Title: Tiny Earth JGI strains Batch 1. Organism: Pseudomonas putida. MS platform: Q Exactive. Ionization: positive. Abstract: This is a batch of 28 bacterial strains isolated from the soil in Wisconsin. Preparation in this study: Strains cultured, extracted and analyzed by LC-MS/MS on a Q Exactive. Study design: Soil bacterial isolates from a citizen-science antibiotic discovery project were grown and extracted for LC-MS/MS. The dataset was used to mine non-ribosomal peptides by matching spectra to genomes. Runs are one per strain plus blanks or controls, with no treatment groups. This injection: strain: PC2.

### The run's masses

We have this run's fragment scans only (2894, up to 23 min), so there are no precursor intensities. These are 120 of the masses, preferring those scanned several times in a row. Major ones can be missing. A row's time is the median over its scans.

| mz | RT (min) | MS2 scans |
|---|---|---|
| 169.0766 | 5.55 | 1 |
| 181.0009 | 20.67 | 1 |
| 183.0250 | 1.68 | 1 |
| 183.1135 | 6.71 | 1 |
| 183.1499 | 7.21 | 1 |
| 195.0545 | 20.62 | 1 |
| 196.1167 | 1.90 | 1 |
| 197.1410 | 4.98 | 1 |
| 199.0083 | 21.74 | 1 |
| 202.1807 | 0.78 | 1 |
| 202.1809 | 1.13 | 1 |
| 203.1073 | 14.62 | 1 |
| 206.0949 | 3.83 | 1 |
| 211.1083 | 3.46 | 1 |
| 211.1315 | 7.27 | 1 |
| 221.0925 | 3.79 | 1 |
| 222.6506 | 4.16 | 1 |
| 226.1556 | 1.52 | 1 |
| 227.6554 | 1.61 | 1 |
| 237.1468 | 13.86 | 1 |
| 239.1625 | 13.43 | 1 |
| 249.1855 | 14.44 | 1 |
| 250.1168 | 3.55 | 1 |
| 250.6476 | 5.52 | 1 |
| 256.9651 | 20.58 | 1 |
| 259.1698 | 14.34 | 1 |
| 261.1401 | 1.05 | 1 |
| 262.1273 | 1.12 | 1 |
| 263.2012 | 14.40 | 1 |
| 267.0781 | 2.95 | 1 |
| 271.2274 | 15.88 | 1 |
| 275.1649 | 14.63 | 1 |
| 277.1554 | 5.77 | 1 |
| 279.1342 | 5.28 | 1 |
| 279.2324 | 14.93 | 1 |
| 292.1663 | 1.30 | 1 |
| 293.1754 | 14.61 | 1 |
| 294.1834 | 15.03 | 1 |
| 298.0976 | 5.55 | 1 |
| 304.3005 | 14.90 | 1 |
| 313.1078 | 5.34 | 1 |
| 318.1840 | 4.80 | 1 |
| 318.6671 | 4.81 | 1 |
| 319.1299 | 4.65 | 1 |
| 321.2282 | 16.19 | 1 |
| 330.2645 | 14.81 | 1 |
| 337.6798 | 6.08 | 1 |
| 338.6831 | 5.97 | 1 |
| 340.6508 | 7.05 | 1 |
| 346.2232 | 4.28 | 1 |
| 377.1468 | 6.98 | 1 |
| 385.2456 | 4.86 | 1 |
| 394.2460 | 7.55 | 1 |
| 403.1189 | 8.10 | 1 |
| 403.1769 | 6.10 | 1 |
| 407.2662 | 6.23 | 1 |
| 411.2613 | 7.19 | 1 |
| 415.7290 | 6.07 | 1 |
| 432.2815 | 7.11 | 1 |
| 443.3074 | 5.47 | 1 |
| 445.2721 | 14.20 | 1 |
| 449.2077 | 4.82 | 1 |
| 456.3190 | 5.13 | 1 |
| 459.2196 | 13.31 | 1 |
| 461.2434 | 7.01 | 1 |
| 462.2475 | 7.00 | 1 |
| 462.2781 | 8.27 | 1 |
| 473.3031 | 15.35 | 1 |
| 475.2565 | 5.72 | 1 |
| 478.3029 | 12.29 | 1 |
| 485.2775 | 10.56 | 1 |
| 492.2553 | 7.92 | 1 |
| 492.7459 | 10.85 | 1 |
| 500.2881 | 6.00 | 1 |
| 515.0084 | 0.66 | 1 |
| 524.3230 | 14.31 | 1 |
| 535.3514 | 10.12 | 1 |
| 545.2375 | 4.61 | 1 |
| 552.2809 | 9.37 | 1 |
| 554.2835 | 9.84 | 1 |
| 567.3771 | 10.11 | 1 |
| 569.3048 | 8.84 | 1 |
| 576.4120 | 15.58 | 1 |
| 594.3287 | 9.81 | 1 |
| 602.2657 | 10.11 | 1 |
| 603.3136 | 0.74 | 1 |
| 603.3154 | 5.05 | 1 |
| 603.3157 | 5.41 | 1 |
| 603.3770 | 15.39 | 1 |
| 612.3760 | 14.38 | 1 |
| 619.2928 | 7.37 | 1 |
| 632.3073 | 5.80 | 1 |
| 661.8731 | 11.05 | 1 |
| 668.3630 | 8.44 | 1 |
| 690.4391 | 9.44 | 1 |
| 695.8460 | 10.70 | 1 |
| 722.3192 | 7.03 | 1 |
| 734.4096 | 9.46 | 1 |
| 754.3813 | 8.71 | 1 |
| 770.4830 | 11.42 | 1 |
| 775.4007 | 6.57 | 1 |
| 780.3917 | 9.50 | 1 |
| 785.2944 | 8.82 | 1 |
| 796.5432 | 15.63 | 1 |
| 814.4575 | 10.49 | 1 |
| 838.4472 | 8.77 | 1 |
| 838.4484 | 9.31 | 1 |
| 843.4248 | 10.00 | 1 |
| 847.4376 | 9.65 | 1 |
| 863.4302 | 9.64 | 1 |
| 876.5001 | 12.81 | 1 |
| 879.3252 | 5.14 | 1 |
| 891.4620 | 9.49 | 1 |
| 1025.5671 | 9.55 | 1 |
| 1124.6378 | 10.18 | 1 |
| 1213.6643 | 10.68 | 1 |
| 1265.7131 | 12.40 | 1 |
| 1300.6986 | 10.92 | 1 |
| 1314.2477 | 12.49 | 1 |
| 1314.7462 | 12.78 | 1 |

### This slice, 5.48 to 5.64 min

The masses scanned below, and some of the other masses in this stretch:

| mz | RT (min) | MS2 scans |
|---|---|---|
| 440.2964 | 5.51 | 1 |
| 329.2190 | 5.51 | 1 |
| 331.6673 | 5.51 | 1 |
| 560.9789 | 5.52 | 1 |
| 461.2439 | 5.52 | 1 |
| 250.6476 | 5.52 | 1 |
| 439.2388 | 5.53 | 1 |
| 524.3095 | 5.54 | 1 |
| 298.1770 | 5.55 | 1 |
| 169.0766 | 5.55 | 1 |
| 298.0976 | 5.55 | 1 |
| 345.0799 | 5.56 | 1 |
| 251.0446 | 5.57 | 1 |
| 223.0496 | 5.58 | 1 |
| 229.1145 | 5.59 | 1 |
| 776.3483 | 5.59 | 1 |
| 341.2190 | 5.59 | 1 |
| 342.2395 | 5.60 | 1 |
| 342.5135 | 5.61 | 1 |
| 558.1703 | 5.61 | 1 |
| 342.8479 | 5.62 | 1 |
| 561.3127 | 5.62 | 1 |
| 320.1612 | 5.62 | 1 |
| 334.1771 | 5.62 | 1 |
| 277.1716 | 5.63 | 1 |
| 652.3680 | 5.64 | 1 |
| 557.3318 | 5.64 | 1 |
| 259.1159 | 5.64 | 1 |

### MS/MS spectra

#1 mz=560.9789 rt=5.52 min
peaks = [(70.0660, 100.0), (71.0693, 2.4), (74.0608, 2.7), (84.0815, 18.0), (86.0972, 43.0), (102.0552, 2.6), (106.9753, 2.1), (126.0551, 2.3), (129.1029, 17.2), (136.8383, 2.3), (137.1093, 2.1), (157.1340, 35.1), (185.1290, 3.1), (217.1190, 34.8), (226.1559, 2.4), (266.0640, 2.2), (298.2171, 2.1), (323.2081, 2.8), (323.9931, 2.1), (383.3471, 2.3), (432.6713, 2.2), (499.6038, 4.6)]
Small ions: 157.1340 C8H17N2O+, 129.1029 C6H13N2O+, 86.0972 C5H12N+, 84.0815 C5H10N+. No confident formula. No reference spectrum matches.

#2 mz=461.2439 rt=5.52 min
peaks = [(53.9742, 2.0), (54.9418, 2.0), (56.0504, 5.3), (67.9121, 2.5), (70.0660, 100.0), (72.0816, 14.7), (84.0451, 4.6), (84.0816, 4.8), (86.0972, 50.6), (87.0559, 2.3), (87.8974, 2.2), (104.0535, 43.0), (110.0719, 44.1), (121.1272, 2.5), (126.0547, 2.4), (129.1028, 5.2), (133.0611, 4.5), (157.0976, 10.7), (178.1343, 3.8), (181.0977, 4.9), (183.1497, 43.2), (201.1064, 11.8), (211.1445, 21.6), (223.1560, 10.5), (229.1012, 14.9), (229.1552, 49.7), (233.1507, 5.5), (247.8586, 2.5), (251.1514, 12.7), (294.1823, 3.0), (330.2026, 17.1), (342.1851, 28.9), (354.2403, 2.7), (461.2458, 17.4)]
Tentative composition C20H37N4O6S+. The call may need more than this one scan.
Fragment ions:
  56.0504 C3H6N+
  70.0660 C4H8N+
  72.0816 C4H10N+
  84.0451 C4H6NO+
  84.0816 C5H10N+
  86.0972 C5H12N+
  104.0535 C4H10NS+
  110.0719 C5H8N3+
  129.1028 C6H13N2O+
  133.0611 C4H9N2O3+
  157.0976 C7H13N2O2+
  181.0977 C9H13N2O2+
  183.1497 C10H19N2O+
  201.1064 C9H17N2OS+
  211.1445 C11H19N2O2+
  223.1560 C11H19N4O+
  229.1552 C11H21N2O3+
  233.1507 C10H21N2O4+
  251.1514 C12H19N4O2+
  330.2026 C15H28N3O5+
  342.1851 C16H28N3O3S+
  461.2458 precursor

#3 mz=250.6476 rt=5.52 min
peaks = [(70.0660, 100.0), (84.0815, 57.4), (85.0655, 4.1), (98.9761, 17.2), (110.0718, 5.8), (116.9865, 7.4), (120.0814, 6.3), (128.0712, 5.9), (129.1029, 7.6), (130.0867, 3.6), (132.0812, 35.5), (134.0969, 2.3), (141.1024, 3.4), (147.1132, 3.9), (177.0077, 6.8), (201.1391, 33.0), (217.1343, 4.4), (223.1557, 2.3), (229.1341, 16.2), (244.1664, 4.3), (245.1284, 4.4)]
No confident formula. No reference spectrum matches.

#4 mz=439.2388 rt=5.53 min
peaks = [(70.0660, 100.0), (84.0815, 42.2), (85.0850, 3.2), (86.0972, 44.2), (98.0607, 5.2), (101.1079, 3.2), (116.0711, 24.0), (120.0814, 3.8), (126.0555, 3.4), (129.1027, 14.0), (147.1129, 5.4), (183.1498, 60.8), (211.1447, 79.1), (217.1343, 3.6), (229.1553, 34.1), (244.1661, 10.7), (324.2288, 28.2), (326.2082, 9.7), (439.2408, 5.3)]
Small ions: 147.1129 C6H15N2O2+, 129.1027 C6H13N2O+, 116.0711 C5H10NO2+, 98.0607 C5H8NO+, 86.0972 C5H12N+, 84.0815 C5H10N+. No confident formula. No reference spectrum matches.

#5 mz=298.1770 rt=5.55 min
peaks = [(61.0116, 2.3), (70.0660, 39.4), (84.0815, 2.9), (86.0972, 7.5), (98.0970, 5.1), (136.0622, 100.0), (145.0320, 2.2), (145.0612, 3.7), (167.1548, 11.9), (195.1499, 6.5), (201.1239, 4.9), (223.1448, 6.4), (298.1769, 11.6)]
Tentative composition C14H24N3O4+. A better scan would help confirm this.

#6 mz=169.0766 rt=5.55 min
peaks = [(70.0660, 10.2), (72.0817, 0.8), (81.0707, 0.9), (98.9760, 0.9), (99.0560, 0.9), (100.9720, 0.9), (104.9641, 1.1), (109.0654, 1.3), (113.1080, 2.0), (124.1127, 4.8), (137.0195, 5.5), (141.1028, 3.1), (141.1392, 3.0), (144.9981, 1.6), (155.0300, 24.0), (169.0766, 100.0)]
Tentative composition C11H9N2+. The call may need more than this one scan.

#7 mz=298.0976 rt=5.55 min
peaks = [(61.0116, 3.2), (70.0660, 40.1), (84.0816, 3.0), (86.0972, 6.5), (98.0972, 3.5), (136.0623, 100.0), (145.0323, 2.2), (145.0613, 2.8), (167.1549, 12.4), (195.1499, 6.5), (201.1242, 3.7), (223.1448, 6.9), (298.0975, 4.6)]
Likely 5'-methylthioadenosine, CSCC1OC(n2cnc3c(N)ncnc32)C(O)C1O (C11H15N5O3S, [M+H]+). Class: 5'-deoxyribonucleosides.
Structure candidates for C11H15N5O3S [M+H]+, most likely first:
  5'-methylthioadenosine, CSCC1OC(n2cnc3c(N)ncnc32)C(O)C1O 0.83
  something else 0.17
Fragment ions:
  70.0660 C4H8N+
  86.0972 C5H12N+
  136.0623 C5H6N5+ protonated adenine
  298.0975 precursor

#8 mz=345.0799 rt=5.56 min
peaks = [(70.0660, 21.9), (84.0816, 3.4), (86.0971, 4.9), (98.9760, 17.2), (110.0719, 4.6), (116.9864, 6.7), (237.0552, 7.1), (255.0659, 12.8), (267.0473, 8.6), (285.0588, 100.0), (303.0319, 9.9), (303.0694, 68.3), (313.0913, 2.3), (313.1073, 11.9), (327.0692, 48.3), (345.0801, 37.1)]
Mass differences fit H2O to 327.0692, C2H2O to 303.0694, C2H4O2 to 285.0588. No confident formula. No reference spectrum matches.

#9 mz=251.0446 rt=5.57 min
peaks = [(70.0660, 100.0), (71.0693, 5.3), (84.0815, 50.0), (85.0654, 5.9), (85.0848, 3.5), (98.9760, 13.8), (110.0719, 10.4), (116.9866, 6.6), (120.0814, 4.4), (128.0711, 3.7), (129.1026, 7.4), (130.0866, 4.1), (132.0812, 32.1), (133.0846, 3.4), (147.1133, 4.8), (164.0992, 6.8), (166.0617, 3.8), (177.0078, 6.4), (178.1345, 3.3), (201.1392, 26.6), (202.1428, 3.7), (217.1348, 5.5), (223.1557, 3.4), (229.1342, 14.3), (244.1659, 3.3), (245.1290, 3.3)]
Small ions: 110.0719 C5H8N3+, 85.0654 C5H9O+, 84.0815 C5H10N+. No confident formula. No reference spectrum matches.

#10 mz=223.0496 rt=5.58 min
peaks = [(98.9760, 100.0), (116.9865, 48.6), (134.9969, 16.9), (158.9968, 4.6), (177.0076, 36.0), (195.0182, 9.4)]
Likely calcium adduct ion: CaC6H15O6+.

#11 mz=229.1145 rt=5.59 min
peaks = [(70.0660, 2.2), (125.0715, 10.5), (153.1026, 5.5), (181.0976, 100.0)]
No confident formula. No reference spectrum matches.

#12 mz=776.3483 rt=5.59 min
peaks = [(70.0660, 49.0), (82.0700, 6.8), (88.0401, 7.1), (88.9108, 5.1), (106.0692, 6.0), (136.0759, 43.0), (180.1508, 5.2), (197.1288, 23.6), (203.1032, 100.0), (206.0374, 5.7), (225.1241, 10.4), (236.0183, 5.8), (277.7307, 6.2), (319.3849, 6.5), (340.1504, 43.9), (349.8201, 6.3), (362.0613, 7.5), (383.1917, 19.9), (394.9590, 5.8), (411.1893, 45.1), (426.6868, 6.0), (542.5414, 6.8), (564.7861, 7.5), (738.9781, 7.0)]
Ion C35H50N7O13+, likely [M+H]+ of C35H49N7O13; structure open. Class: Polypeptides.
Structure candidates for C35H49N7O13 [M+H]+, most likely first:
  CC(C)CC(NC(=O)C1CCC(=O)N1)C(=O)NC(CC(=O)O)C(=O)NC(C)C(=O)NC(Cc1ccc(O)cc1)C(=O)N1CCCC1C(=O)NC(CO)C(=O)O (in silico) 0.13
  CCC(C)C(NC(=O)C1CCC(=O)N1)C(=O)NC(CC(=O)O)C(=O)NC(C)C(=O)NC(Cc1ccc(O)cc1)C(=O)N1CCCC1C(=O)NC(CO)C(=O)O (in silico) 0.05
  something else 0.82
Fragment ions:
  70.0660 C4H8N+
  88.0401 C3H6NO2+
  136.0759 C8H10NO+
  180.1508 C10H18N3+
  197.1288 C10H17N2O2+
  203.1032 C8H15N2O4+
  225.1241 C11H17N2O3+
  340.1504 C13H20N6O5+•
  383.1917 C16H31O10+
  411.1893 C18H27N4O7+

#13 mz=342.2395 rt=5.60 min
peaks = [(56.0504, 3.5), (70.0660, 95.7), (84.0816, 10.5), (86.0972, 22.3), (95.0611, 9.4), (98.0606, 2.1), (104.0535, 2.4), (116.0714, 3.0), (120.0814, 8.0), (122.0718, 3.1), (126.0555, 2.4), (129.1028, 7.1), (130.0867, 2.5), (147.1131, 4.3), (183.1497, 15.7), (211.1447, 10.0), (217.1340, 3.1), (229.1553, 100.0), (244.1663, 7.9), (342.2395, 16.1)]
Ion C17H32N3O4+, likely [M+H]+ of C17H31N3O4; structure open. Class: Carboxylic acids and derivatives.
Structure candidates for C17H31N3O4 [M+H]+, most likely first:
  diprotin A, CCC(C)C(N)C(=O)N1CCCC1C(=O)NC(C(=O)O)C(C)CC 0.13
  Ile-Leu-Pro, CCC(C)C(N)C(=O)NC(CC(C)C)C(=O)N1CCCC1C(=O)O 0.05
  Ile-Ile-Pro, CCC(C)C(N)C(=O)NC(C(=O)N1CCCC1C(=O)O)C(C)CC 0.04
  something else 0.78
Fragment ions:
  70.0660 C4H8N+
  84.0816 C5H10N+
  86.0972 C5H12N+
  95.0611 C5H7N2+
  120.0814 C8H10N+
  129.1028 C6H13N2O+
  147.1131 C6H15N2O2+
  183.1497 C10H19N2O+
  211.1447 C11H19N2O2+
  229.1553 C11H21N2O3+
  244.1663 C11H22N3O3+
  342.2395 precursor

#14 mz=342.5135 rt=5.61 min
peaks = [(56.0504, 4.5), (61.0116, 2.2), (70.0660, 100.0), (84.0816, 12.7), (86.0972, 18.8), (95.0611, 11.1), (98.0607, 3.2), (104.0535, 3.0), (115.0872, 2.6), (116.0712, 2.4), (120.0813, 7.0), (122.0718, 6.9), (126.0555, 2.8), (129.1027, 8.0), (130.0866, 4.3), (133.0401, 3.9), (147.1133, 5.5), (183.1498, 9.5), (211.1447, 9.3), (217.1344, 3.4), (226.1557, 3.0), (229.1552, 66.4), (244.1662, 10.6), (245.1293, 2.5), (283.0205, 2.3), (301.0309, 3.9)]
Small ions: 129.1027 C6H13N2O+, 122.0718 C6H8N3+, 120.0813 C8H10N+, 95.0611 C5H7N2+, 86.0972 C5H12N+, 84.0816 C5H10N+. No confident formula. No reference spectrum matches.

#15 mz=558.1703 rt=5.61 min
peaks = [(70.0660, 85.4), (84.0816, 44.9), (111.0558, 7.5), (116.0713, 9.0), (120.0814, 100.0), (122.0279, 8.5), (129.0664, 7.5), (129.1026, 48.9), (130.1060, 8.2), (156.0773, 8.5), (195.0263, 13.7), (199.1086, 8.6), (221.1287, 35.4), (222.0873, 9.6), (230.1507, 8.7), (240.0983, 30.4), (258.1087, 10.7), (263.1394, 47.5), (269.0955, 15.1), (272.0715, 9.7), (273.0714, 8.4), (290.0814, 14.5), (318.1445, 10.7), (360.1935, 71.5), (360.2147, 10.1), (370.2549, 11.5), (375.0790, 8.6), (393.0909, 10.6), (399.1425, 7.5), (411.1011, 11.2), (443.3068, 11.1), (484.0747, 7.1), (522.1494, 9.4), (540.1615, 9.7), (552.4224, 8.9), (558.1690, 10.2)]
Tentative composition C22H32N5O8S2+.
Fragment ions:
  70.0660 C4H8N+
  84.0816 C5H10N+
  111.0558 C5H7N2O+
  116.0713 C5H10NO2+
  120.0814 C8H10N+
  122.0279 C3H8NO2S+
  129.0664 C5H9N2O2+
  129.1026 C6H13N2O+
  156.0773 C6H10N3O2+
  199.1086 C9H15N2O3+
  221.1287 C12H17N2O2+
  222.0873 C10H12N3O3+
  230.1507 C10H20N3O3+
  240.0983 C10H14N3O4+
  258.1087 C10H16N3O5+
  263.1394 C14H19N2O3+
  399.1425 C18H27N2O4S2+
  522.1494 C22H28N5O6S2+
  540.1615 C22H30N5O7S2+
  558.1690 precursor

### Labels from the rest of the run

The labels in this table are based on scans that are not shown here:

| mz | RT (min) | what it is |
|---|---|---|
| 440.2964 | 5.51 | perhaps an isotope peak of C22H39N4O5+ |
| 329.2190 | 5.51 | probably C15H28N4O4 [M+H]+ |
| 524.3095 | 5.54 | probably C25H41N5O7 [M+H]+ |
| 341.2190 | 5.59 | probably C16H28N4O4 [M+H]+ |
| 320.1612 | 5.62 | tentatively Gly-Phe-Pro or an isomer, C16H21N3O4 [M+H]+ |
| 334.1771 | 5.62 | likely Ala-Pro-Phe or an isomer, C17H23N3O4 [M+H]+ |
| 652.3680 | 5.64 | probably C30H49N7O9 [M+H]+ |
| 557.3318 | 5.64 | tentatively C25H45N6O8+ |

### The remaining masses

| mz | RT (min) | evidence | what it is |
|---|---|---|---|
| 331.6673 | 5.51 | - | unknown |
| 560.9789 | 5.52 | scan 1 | unknown |
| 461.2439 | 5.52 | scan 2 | tentatively C20H37N4O6S+ |
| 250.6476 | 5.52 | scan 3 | unknown |
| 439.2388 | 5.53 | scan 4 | unknown |
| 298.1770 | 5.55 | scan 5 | tentatively C14H24N3O4+ |
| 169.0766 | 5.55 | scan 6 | tentatively C11H9N2+ |
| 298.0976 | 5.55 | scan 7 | likely 5'-methylthioadenosine, C11H15N5O3S [M+H]+ |
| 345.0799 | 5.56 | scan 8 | unknown |
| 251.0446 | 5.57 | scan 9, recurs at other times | unknown (perhaps background, or a peak's tail) |
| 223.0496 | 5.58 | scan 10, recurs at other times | probably a calcium adduct ion (perhaps background, or a peak's tail) |
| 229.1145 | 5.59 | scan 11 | unknown |
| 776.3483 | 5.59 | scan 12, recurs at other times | probably C35H49N7O13 [M+H]+ (perhaps background, or a peak's tail) |
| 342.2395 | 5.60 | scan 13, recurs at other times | probably C17H31N3O4 [M+H]+ (perhaps background, or a peak's tail) |
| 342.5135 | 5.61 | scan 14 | unknown |
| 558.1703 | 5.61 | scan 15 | tentatively C22H32N5O8S2+ |
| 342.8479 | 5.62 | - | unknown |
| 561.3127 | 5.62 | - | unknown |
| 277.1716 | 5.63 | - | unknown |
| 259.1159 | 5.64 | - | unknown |